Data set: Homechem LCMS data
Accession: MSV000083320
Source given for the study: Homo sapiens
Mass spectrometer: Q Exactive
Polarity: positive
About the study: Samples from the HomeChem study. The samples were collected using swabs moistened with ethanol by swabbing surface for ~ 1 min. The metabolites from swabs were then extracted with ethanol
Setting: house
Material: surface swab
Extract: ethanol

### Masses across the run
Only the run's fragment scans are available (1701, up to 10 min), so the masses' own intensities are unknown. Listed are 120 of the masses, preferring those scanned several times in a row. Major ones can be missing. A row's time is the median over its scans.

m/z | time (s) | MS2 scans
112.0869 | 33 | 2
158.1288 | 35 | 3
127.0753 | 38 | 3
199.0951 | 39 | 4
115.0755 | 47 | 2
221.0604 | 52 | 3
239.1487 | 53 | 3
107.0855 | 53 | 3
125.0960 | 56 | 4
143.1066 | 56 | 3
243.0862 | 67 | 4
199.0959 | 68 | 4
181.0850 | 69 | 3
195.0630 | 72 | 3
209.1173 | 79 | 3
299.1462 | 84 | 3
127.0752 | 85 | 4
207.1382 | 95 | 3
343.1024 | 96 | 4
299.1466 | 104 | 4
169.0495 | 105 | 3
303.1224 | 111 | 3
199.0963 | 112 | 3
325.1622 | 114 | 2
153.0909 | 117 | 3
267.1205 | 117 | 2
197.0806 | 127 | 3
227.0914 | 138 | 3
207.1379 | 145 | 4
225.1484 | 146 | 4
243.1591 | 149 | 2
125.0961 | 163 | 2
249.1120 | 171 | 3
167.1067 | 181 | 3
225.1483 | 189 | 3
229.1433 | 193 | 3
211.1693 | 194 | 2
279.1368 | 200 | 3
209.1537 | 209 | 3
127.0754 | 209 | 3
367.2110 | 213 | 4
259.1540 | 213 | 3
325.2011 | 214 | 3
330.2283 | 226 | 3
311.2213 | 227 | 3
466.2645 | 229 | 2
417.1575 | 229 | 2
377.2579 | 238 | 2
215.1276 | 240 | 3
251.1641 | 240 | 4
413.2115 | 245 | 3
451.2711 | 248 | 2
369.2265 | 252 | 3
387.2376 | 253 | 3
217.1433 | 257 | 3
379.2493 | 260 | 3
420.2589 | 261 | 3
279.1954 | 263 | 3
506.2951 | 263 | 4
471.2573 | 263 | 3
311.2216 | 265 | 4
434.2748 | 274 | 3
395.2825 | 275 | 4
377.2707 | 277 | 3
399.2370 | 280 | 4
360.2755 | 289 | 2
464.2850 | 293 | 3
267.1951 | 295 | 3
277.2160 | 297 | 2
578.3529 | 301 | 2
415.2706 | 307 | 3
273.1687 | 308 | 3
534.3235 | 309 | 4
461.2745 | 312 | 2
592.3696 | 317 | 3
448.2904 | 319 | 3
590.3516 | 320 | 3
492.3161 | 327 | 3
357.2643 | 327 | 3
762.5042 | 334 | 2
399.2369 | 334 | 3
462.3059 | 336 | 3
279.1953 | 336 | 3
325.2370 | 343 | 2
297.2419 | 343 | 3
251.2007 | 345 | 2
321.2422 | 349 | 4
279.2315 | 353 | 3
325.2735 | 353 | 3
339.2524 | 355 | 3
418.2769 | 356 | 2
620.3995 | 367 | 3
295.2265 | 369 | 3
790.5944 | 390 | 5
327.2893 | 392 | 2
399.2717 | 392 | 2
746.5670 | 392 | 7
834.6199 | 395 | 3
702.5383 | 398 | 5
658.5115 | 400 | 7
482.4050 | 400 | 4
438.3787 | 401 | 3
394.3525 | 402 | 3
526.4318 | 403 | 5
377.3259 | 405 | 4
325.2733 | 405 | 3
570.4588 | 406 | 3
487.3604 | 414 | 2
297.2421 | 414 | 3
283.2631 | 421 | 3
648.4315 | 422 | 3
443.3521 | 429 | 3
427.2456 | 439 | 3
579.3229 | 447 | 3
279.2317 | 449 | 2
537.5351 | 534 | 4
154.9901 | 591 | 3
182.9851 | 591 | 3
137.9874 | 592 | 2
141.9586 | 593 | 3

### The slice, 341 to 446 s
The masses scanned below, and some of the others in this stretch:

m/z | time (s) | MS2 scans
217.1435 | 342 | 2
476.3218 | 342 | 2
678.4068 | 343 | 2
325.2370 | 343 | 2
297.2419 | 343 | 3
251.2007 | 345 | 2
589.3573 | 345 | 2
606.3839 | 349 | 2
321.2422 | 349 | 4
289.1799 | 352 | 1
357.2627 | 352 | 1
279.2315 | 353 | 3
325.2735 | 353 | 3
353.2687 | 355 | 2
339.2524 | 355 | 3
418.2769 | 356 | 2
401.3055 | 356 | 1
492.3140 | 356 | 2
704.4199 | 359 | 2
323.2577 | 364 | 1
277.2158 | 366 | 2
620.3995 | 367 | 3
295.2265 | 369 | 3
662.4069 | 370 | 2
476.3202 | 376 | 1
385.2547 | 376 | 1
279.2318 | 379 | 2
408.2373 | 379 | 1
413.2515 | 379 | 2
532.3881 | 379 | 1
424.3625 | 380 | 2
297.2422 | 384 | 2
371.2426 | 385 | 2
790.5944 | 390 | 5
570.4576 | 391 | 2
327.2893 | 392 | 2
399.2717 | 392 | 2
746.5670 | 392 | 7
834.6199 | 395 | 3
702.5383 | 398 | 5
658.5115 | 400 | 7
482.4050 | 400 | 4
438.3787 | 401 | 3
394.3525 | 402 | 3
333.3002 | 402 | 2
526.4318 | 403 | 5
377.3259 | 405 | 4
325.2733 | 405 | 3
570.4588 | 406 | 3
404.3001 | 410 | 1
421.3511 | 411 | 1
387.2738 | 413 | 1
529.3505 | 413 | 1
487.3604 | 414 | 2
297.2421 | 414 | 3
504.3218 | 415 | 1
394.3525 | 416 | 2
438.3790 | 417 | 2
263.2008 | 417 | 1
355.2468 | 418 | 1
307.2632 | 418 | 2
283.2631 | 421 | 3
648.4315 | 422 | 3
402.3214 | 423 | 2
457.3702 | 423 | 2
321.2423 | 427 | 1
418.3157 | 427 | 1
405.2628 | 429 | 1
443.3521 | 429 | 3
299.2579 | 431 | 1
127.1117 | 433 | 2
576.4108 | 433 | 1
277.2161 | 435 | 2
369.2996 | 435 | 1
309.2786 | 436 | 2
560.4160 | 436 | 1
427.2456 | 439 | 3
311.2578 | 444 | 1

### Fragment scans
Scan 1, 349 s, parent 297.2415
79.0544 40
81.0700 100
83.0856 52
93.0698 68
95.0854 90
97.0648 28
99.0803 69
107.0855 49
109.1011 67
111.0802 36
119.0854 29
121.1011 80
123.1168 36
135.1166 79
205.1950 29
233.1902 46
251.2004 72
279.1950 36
Likely formula C18H32O3 ([M+H]+, ion C18H33O3+).
Peak formulas, by exact mass:
79.0544 C6H7+
81.0700 C6H9+
83.0856 C6H11+
93.0698 C7H9+
95.0854 C7H11+
97.0648 C6H9O+
99.0803 C6H11O+
107.0855 C8H11+
109.1011 C8H13+
111.0802 C7H11O+
119.0854 C9H11+
123.1168 C9H15+
135.1166 C10H15+
205.1950 C15H25+
233.1902 C16H25O+
251.2004 C16H27O2+

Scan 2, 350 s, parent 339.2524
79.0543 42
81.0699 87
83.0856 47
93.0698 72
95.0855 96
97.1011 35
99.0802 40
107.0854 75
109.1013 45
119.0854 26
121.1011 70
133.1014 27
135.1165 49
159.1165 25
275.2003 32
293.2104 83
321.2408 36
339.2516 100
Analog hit: FA 18:2;O3 | [M+H-H2O]+ | delta +28.0313 | +C2H4. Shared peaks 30, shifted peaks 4. That gives C20H35O4+. The scaffold is a hypothesis.
Peak formulas, by exact mass:
79.0543 C6H7+
81.0699 C6H9+
83.0856 C6H11+
93.0698 C7H9+
95.0855 C7H11+
97.1011 C7H13+
107.0854 C8H11+
109.1013 C8H13+
119.0854 C9H11+
135.1165 C10H15+
159.1165 C12H15+
275.2003 C18H27O2+
293.2104 C18H29O3+
321.2408 C20H33O3+
339.2516 C20H35O4+ precursor

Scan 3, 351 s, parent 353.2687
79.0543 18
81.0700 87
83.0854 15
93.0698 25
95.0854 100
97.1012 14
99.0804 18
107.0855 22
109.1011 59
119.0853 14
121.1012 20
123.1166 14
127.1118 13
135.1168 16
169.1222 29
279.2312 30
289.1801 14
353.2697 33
The ion is C21H37O4+.
Peak formulas, by exact mass:
79.0543 C6H7+
81.0700 C6H9+
83.0854 C6H11+
93.0698 C7H9+
95.0854 C7H11+
97.1012 C7H13+
99.0804 C6H11O+
107.0855 C8H11+
109.1011 C8H13+
119.0853 C9H11+
123.1166 C9H15+
127.1118 C8H15O+
135.1168 C10H15+
169.1222 C10H17O2+
279.2312 C18H31O2+
353.2697 C21H37O4+ precursor

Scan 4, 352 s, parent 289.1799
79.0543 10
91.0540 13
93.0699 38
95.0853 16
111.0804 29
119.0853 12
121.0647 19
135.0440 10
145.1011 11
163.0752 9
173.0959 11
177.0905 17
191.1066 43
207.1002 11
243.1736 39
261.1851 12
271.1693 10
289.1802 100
The ion is C18H25O3+.
Peak formulas, by exact mass:
79.0543 C6H7+
91.0540 C7H7+
93.0699 C7H9+
95.0853 C7H11+
111.0804 C7H11O+
119.0853 C9H11+
121.0647 C8H9O+
135.0440 C8H7O2+
145.1011 C11H13+
163.0752 C10H11O2+
173.0959 C12H13O+
177.0905 C11H13O2+
191.1066 C12H15O2+
243.1736 C17H23O+
261.1851 C17H25O2+
271.1693 C18H23O2+
289.1802 C18H25O3+ precursor

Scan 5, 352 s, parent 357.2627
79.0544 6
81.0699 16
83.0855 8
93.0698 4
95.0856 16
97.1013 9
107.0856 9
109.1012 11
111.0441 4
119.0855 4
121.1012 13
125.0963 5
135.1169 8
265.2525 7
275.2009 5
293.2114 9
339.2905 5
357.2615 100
Best ion formula, uncertain: C20H37O5+. This ion alone may not settle the call.
Peak formulas, by exact mass:
79.0544 C6H7+
81.0699 C6H9+
83.0855 C6H11+
93.0698 C7H9+
95.0856 C7H11+
97.1013 C7H13+
107.0856 C8H11+
109.1012 C8H13+
111.0441 C6H7O2+
119.0855 C9H11+
135.1169 C10H15+
265.2525 C18H33O+
275.2009 C18H27O2+
293.2114 C18H29O3+
357.2615 C20H37O5+ precursor

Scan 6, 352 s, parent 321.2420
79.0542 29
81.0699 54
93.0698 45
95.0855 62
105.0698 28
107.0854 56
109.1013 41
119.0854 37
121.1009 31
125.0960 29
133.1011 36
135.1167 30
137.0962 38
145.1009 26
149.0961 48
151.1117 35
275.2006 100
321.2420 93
The ion is C20H33O3+.
Peak formulas, by exact mass:
79.0542 C6H7+
81.0699 C6H9+
93.0698 C7H9+
95.0855 C7H11+
105.0698 C8H9+
107.0854 C8H11+
109.1013 C8H13+
119.0854 C9H11+
135.1167 C10H15+
137.0962 C9H13O+
145.1009 C11H13+
149.0961 C10H13O+
151.1117 C10H15O+
275.2006 C18H27O2+
321.2420 C20H33O3+ precursor

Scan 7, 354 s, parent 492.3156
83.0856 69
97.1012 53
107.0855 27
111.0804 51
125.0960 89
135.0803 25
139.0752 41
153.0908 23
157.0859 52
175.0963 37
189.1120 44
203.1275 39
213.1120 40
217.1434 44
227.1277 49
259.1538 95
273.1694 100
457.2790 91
Likely formula C24H42O9 ([M+NH4]+, ion C24H46NO9+).
Peak formulas, by exact mass:
83.0856 C6H11+
97.1012 C7H13+
107.0855 C8H11+
111.0804 C7H11O+
139.0752 C8H11O2+
153.0908 C9H13O2+
157.0859 C8H13O3+
175.0963 C8H15O4+
189.1120 C9H17O4+
203.1275 C10H19O4+
213.1120 C11H17O4+
217.1434 C11H21O4+
227.1277 C12H19O4+
259.1538 C13H23O5+
273.1694 C14H25O5+
457.2790 C24H41O8+

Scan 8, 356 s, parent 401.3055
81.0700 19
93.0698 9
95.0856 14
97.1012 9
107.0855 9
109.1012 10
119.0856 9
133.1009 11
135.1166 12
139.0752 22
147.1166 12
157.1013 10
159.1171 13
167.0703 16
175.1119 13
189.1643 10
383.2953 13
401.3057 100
The ion is C26H41O3+.
Peak formulas, by exact mass:
81.0700 C6H9+
93.0698 C7H9+
95.0856 C7H11+
97.1012 C7H13+
107.0855 C8H11+
109.1012 C8H13+
119.0856 C9H11+
135.1166 C10H15+
139.0752 C8H11O2+
147.1166 C11H15+
157.1013 C12H13+
159.1171 C12H15+
167.0703 C9H11O3+
175.1119 C12H15O+
189.1643 C14H21+
383.2953 C26H39O2+
401.3057 C26H41O3+ precursor

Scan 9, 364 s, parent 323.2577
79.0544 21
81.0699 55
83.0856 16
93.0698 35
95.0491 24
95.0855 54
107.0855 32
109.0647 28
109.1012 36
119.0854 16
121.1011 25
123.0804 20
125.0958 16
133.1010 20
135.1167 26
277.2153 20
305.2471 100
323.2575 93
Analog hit: FA 18:3;O2 | [M+H-H2O]+ | delta +30.0470 | +C2H6. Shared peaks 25, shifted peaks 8. That gives C20H35O3+. Treat the relationship as a lead only.
Peak formulas, by exact mass:
79.0544 C6H7+
81.0699 C6H9+
83.0856 C6H11+
93.0698 C7H9+
95.0491 C6H7O+
95.0855 C7H11+
107.0855 C8H11+
109.0647 C7H9O+
109.1012 C8H13+
119.0854 C9H11+
135.1167 C10H15+
305.2471 C20H33O2+
323.2575 C20H35O3+ precursor

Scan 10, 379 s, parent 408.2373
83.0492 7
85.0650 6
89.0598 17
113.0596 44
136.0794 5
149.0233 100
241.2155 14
The ion is C22H34NO6+.
Peak formulas, by exact mass:
83.0492 C5H7O+
85.0650 C5H9O+
113.0596 C6H9O2+
149.0233 C8H5O3+
241.2155 C15H29O2+

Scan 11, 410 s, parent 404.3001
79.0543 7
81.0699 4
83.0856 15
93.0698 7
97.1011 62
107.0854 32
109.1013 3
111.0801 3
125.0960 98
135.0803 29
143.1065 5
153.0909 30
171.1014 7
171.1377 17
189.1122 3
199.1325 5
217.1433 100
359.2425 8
Likely formula C21H38O6 ([M+NH4]+, ion C21H42NO6+). Class: Fatty Acyls.
Chance of each structure for C21H38O6 [M+NH4]+:
0.12 CCOC(=O)CCCCCCCOC(=O)CCCCCCCC(=O)OCC (in silico)
0.07 CCOC(=O)CCCCCCCC(=O)OCCCCCCCCCC(=O)O (in silico)
0.81 none of these
Peak formulas, by exact mass:
79.0543 C6H7+
81.0699 C6H9+
83.0856 C6H11+
93.0698 C7H9+
97.1011 C7H13+
107.0854 C8H11+
143.1065 C8H15O2+
153.0909 C9H13O2+
171.1014 C9H15O3+
171.1377 C10H19O2+
199.1325 C11H19O3+
217.1433 C11H21O4+
359.2425 C19H35O6+

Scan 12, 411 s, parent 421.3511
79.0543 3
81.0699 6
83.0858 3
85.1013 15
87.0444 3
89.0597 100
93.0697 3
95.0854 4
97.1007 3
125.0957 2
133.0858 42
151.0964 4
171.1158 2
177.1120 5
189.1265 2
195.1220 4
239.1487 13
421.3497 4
Likely formula C23H48O6 ([M+H]+, ion C23H49O6+). Class: Organooxygen compounds.
Peak formulas, by exact mass:
81.0699 C6H9+
85.1013 C6H13+
239.1487 C10H23O6+
421.3497 C23H49O6+ precursor

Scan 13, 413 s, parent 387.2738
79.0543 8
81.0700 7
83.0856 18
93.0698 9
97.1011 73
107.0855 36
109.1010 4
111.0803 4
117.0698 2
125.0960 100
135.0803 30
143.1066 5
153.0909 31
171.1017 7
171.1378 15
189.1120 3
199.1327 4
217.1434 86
Appears at about the same time as scan 11, and the two masses fit one molecule, C21H38O6, as [M+NH4]+ there and [M+H]+ here. The ion is then C21H39O6+.
Chance of each structure for C21H38O6 [M+H]+:
0.15 CCOC(=O)CCCCCCCOC(=O)CCCCCCCC(=O)OCC (in silico)
0.85 none of these
Peak formulas, by exact mass:
79.0543 C6H7+
81.0700 C6H9+
83.0856 C6H11+
93.0698 C7H9+
97.1011 C7H13+
107.0855 C8H11+
109.1010 C8H13+
111.0803 C7H11O+
143.1066 C8H15O2+
153.0909 C9H13O2+
171.1017 C9H15O3+
171.1378 C10H19O2+
199.1327 C11H19O3+
217.1434 C11H21O4+

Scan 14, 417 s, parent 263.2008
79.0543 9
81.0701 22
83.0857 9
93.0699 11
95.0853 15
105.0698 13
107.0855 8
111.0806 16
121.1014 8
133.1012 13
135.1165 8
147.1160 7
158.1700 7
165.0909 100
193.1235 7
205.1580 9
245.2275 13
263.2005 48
The ion is C17H27O2+.
Peak formulas, by exact mass:
79.0543 C6H7+
81.0701 C6H9+
83.0857 C6H11+
93.0699 C7H9+
95.0853 C7H11+
105.0698 C8H9+
107.0855 C8H11+
111.0806 C7H11O+
135.1165 C10H15+
147.1160 C11H15+
165.0909 C10H13O2+
205.1580 C14H21O+
263.2005 C17H27O2+ precursor

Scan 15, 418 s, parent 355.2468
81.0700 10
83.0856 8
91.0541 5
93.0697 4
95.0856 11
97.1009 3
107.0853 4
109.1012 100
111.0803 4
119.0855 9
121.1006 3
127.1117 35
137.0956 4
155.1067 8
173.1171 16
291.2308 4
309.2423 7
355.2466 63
The ion is C20H35O5+.
Peak formulas, by exact mass:
81.0700 C6H9+
83.0856 C6H11+
91.0541 C7H7+
95.0856 C7H11+
109.1012 C8H13+
111.0803 C7H11O+
119.0855 C9H11+
127.1117 C8H15O+
155.1067 C9H15O2+
173.1171 C9H17O3+
291.2308 C19H31O2+
309.2423 C19H33O3+
355.2466 C20H35O5+ precursor

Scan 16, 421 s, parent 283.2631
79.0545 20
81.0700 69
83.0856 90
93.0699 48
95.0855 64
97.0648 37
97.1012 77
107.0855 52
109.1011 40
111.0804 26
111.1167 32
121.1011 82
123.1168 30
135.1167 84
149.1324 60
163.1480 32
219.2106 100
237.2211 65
C18H34O2, [M+H]+: FA 18:1 or an isomer (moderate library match). Double-bond position and branching are not determined.
Peak formulas, by exact mass:
79.0545 C6H7+
81.0700 C6H9+
83.0856 C6H11+
93.0699 C7H9+
95.0855 C7H11+
97.0648 C6H9O+
97.1012 C7H13+
107.0855 C8H11+
109.1011 C8H13+
111.0804 C7H11O+
111.1167 C8H15+
123.1168 C9H15+
135.1167 C10H15+
149.1324 C11H17+
219.2106 C16H27+

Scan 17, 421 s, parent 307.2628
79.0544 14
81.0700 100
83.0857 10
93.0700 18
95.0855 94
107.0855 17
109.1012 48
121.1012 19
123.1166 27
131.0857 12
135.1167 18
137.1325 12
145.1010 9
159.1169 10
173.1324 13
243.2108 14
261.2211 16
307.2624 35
The ion is C20H35O2+.
Peak formulas, by exact mass:
79.0544 C6H7+
81.0700 C6H9+
83.0857 C6H11+
93.0700 C7H9+
95.0855 C7H11+
107.0855 C8H11+
109.1012 C8H13+
123.1166 C9H15+
131.0857 C10H11+
135.1167 C10H15+
137.1325 C10H17+
145.1010 C11H13+
159.1169 C12H15+
243.2108 C18H27+
261.2211 C18H29O+
307.2624 C20H35O2+ precursor

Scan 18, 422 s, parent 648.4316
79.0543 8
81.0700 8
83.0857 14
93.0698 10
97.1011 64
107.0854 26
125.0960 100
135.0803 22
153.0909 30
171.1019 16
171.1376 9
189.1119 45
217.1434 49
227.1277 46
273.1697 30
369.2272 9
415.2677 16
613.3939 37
Likely formula C33H58O11 ([M+NH4]+, ion C33H62NO11+).
Peak formulas, by exact mass:
79.0543 C6H7+
81.0700 C6H9+
83.0857 C6H11+
93.0698 C7H9+
97.1011 C7H13+
107.0854 C8H11+
153.0909 C9H13O2+
171.1019 C9H15O3+
171.1376 C10H19O2+
189.1119 C9H17O4+
217.1434 C11H21O4+
227.1277 C12H19O4+
273.1697 C14H25O5+
369.2272 C20H33O6+
415.2677 C22H39O7+
613.3939 C33H57O10+

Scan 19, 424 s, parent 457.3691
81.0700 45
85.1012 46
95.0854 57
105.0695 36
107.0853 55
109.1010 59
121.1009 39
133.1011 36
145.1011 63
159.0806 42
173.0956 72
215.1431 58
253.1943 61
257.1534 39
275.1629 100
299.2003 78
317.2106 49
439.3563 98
The ion is C30H49O3+.
Peak formulas, by exact mass:
81.0700 C6H9+
85.1012 C6H13+
95.0854 C7H11+
105.0695 C8H9+
107.0853 C8H11+
109.1010 C8H13+
145.1011 C11H13+
159.0806 C11H11O+
173.0956 C12H13O+
215.1431 C15H19O+
253.1943 C19H25+
257.1534 C17H21O2+
275.1629 C17H23O3+
299.2003 C20H27O2+
317.2106 C20H29O3+
439.3563 C30H47O2+

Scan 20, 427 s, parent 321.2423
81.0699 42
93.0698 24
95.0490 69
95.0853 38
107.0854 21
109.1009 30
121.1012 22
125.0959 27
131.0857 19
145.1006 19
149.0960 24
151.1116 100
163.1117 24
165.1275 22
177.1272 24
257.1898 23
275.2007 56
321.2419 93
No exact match. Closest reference: FA 18:3;O2 ([M+H-H2O]+ 293.2111), shifted by +28.0313 (+C2H4). 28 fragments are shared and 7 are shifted. That gives C20H33O3+. Probably C2H4 more (chain two carbons longer, or two methyls); the site is not known. Treat the relationship as a lead only.
Peak formulas, by exact mass:
81.0699 C6H9+
93.0698 C7H9+
95.0490 C6H7O+
95.0853 C7H11+
107.0854 C8H11+
109.1009 C8H13+
131.0857 C10H11+
145.1006 C11H13+
149.0960 C10H13O+
151.1116 C10H15O+
163.1117 C11H15O+
165.1275 C11H17O+
177.1272 C12H17O+
275.2007 C18H27O2+
321.2419 C20H33O3+ precursor

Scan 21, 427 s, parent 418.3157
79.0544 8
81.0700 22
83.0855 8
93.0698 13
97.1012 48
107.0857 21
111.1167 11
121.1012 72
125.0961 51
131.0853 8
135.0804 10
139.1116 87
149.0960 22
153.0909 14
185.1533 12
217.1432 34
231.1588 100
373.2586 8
Likely formula C22H40O6 ([M+NH4]+, ion C22H44NO6+). Class: Fatty Acyls.
Peak formulas, by exact mass:
79.0544 C6H7+
81.0700 C6H9+
83.0855 C6H11+
93.0698 C7H9+
97.1012 C7H13+
107.0857 C8H11+
111.1167 C8H15+
131.0853 C10H11+
139.1116 C9H15O+
149.0960 C10H13O+
153.0909 C9H13O2+
185.1533 C11H21O2+
217.1432 C11H21O4+
231.1588 C12H23O4+
373.2586 C20H37O6+

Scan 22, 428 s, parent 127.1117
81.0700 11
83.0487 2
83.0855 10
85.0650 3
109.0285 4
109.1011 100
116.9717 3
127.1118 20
The ion is C8H15O+.
Peak formulas, by exact mass:
81.0700 C6H9+
83.0855 C6H11+
109.1011 C8H13+
127.1118 C8H15O+ precursor

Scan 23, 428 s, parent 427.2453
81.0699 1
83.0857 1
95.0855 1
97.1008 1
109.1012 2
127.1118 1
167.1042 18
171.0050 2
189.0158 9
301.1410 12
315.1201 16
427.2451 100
Likely formula C24H36O5 ([M+Na]+, ion C24H36NaO5+). Class: Benzene and substituted derivatives.
Chance of each structure for C24H36O5 [M+Na]+:
0.08 CCCCC(CC)COC(=O)c1ccccc1C(=O)OCC(CC)CCC(C)=O (in silico)
0.05 2-O-octanoyl 1-O-octyl benzene-1,2-dicarboxylate, CCCCCCCCOC(=O)c1ccccc1C(=O)OC(=O)CCCCCCC
0.87 none of these
Peak formulas, by exact mass:
109.1012 C8H13+
127.1118 C8H15O+
167.1042 C8H16NaO2+
189.0158 C8H6NaO4+
301.1410 C16H22NaO4+
315.1201 C16H20NaO5+
427.2451 C24H36NaO5+ precursor

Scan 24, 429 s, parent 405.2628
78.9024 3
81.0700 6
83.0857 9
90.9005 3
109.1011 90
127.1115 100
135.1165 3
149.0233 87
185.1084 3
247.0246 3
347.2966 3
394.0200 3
Likely formula C24H36O5 ([M+H]+, ion C24H37O5+). Class: Benzene and substituted derivatives.
Peak formulas, by exact mass:
81.0700 C6H9+
83.0857 C6H11+
109.1011 C8H13+
127.1115 C8H15O+
149.0233 C8H5O3+

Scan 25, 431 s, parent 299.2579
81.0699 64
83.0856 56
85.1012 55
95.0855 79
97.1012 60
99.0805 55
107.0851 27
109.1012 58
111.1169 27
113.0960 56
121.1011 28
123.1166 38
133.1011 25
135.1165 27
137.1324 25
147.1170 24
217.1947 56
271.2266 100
Likely formula C18H34O3 ([M+H]+, ion C18H35O3+).
Peak formulas, by exact mass:
81.0699 C6H9+
83.0856 C6H11+
85.1012 C6H13+
95.0855 C7H11+
97.1012 C7H13+
99.0805 C6H11O+
107.0851 C8H11+
109.1012 C8H13+
111.1169 C8H15+
113.0960 C7H13O+
123.1166 C9H15+
135.1165 C10H15+
137.1324 C10H17+
147.1170 C11H15+
217.1947 C16H25+
271.2266 C16H31O3+

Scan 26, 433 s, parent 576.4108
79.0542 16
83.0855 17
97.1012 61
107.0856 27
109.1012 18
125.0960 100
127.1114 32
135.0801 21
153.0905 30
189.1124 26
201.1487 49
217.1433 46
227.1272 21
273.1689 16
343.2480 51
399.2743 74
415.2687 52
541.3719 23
Likely formula C30H54O9 ([M+NH4]+, ion C30H58NO9+).
Peak formulas, by exact mass:
79.0542 C6H7+
83.0855 C6H11+
97.1012 C7H13+
107.0856 C8H11+
109.1012 C8H13+
127.1114 C8H15O+
153.0905 C9H13O2+
189.1124 C9H17O4+
201.1487 C11H21O3+
217.1433 C11H21O4+
227.1272 C12H19O4+
273.1689 C14H25O5+
343.2480 C19H35O5+
399.2743 C22H39O6+
415.2687 C22H39O7+
541.3719 C30H53O8+

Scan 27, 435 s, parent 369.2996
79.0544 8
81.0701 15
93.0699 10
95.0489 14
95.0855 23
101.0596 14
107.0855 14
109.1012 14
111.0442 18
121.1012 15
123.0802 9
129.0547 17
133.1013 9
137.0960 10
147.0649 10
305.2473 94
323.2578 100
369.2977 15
The ion is C22H41O4+.
Peak formulas, by exact mass:
79.0544 C6H7+
81.0701 C6H9+
93.0699 C7H9+
95.0489 C6H7O+
95.0855 C7H11+
101.0596 C5H9O2+
107.0855 C8H11+
109.1012 C8H13+
111.0442 C6H7O2+
129.0547 C6H9O3+
137.0960 C9H13O+
147.0649 C6H11O4+
305.2473 C20H33O2+
323.2578 C20H35O3+
369.2977 C22H41O4+ precursor

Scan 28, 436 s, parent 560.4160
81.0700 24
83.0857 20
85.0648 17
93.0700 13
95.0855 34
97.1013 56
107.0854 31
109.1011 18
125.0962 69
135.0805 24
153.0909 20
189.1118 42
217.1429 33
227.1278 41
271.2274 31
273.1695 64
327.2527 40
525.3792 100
Likely formula C30H54O8 ([M+NH4]+, ion C30H58NO8+). Class: Glycerolipids.
Peak formulas, by exact mass:
81.0700 C6H9+
83.0857 C6H11+
85.0648 C5H9O+
93.0700 C7H9+
95.0855 C7H11+
97.1013 C7H13+
107.0854 C8H11+
109.1011 C8H13+
153.0909 C9H13O2+
189.1118 C9H17O4+
217.1429 C11H21O4+
227.1278 C12H19O4+
271.2274 C16H31O3+
273.1695 C14H25O5+
327.2527 C19H35O4+
525.3792 C30H53O7+

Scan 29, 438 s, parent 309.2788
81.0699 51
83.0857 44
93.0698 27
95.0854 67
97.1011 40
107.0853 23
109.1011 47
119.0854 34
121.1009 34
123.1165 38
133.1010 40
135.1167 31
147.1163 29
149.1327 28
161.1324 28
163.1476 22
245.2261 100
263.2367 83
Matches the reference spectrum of FA 18:2 ethyl ester: C20H36O2, ion [M+H]+. Double-bond position and branching are not determined.
Peak formulas, by exact mass:
81.0699 C6H9+
83.0857 C6H11+
93.0698 C7H9+
95.0854 C7H11+
97.1011 C7H13+
107.0853 C8H11+
109.1011 C8H13+
119.0854 C9H11+
123.1165 C9H15+
135.1167 C10H15+
147.1163 C11H15+
149.1327 C11H17+
161.1324 C12H17+
163.1476 C12H19+
245.2261 C18H29+
263.2367 C18H31O+

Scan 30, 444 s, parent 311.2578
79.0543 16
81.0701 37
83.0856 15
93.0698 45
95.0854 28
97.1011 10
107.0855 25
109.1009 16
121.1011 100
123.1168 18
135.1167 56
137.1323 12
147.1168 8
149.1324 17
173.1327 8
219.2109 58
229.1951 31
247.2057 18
The ion is C19H35O3+.
Peak formulas, by exact mass:
79.0543 C6H7+
81.0701 C6H9+
83.0856 C6H11+
93.0698 C7H9+
95.0854 C7H11+
97.1011 C7H13+
107.0855 C8H11+
109.1009 C8H13+
123.1168 C9H15+
135.1167 C10H15+
137.1323 C10H17+
147.1168 C11H15+
149.1324 C11H17+
219.2109 C16H27+
229.1951 C17H25+
247.2057 C17H27O+

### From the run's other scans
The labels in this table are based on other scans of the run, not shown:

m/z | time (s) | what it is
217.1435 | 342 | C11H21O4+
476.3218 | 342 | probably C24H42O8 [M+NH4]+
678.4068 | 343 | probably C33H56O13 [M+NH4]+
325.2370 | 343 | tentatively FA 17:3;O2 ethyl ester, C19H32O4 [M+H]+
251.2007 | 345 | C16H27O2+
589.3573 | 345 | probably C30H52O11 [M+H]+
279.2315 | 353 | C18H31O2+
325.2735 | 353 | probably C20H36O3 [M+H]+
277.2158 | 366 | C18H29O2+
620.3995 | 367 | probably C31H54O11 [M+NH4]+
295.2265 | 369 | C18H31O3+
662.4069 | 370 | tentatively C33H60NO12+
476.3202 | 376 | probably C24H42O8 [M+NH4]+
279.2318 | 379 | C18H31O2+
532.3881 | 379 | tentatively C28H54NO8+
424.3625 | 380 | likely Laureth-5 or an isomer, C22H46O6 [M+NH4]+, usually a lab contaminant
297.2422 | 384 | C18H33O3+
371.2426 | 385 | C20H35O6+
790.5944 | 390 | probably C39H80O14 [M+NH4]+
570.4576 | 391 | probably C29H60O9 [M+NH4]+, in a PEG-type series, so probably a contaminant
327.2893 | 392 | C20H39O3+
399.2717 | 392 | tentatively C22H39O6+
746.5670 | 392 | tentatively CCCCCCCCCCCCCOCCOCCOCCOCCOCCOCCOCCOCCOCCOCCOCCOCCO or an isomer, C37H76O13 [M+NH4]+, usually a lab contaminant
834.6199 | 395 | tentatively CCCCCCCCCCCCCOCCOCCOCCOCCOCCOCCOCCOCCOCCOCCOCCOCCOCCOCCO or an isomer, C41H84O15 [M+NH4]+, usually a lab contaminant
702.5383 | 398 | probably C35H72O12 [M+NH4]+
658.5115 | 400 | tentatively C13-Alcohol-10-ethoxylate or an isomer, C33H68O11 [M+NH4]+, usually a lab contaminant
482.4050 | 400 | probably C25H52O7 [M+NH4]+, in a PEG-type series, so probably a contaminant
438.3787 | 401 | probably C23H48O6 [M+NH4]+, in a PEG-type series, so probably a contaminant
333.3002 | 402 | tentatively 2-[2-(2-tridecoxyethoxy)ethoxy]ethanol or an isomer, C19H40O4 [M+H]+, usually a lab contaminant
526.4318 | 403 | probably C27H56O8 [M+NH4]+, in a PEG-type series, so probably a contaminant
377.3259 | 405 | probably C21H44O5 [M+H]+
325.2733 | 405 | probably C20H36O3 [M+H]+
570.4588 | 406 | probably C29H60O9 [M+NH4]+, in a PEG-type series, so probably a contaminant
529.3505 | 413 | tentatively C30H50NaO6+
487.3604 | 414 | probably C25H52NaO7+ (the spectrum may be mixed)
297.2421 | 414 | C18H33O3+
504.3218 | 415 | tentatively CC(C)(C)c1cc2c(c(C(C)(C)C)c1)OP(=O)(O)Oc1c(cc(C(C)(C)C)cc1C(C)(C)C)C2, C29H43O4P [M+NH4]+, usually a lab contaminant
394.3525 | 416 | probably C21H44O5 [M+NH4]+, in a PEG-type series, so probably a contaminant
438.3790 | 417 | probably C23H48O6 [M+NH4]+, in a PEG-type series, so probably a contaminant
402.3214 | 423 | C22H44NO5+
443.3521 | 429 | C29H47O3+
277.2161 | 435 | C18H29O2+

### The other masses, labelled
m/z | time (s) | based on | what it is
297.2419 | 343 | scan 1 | probably C18H32O3 [M+H]+
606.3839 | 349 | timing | probably [M+NH4]+ of the molecule that gives 589.3573 (C30H52O11)
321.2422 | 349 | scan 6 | C20H33O3+
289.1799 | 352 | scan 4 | C18H25O3+
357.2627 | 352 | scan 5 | tentatively C20H37O5+
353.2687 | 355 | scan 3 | C21H37O4+
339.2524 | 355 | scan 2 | C20H35O4+
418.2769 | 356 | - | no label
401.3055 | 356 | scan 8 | C26H41O3+
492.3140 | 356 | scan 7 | probably C24H42O9 [M+NH4]+
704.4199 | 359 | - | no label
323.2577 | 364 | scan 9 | C20H35O3+
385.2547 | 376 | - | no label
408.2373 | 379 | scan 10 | C22H34NO6+
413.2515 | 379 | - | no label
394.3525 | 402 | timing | probably [M+NH4]+ of the molecule that gives 377.3259 (C21H44O5)
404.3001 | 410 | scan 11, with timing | probably [M+NH4]+ of the molecule that gives 387.2738 (C21H38O6)
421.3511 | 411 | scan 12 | probably C23H48O6 [M+H]+
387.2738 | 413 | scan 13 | probably C21H38O6 [M+H]+
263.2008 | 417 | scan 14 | C17H27O2+
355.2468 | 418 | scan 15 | C20H35O5+
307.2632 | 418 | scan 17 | C20H35O2+
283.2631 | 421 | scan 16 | tentatively FA 18:1 or an isomer, C18H34O2 [M+H]+
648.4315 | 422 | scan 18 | probably C33H58O11 [M+NH4]+
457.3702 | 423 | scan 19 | C30H49O3+
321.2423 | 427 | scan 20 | C20H33O3+
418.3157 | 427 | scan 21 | probably C22H40O6 [M+NH4]+
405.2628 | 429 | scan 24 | probably C24H36O5 [M+H]+
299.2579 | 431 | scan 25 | probably C18H34O3 [M+H]+
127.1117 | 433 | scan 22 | C8H15O+
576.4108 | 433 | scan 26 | probably C30H54O9 [M+NH4]+
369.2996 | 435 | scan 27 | C22H41O4+
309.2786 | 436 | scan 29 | putatively FA 18:2 ethyl ester, C20H36O2 [M+H]+
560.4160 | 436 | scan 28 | probably C30H54O8 [M+NH4]+
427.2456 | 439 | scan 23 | probably C24H36O5 [M+Na]+
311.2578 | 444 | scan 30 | C19H35O3+

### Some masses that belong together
- At 345 s, 2 masses probably come from one molecule, C30H52O11: 589.3573 [M+H]+ and 606.3839 [M+NH4]+.
- At 405 s, 2 masses probably come from one molecule, C21H44O5: 377.3259 [M+H]+ and 394.3525 [M+NH4]+.
- At 413 s, 2 masses probably come from one molecule, C21H38O6: 387.2738 [M+H]+ and 404.3001 [M+NH4]+.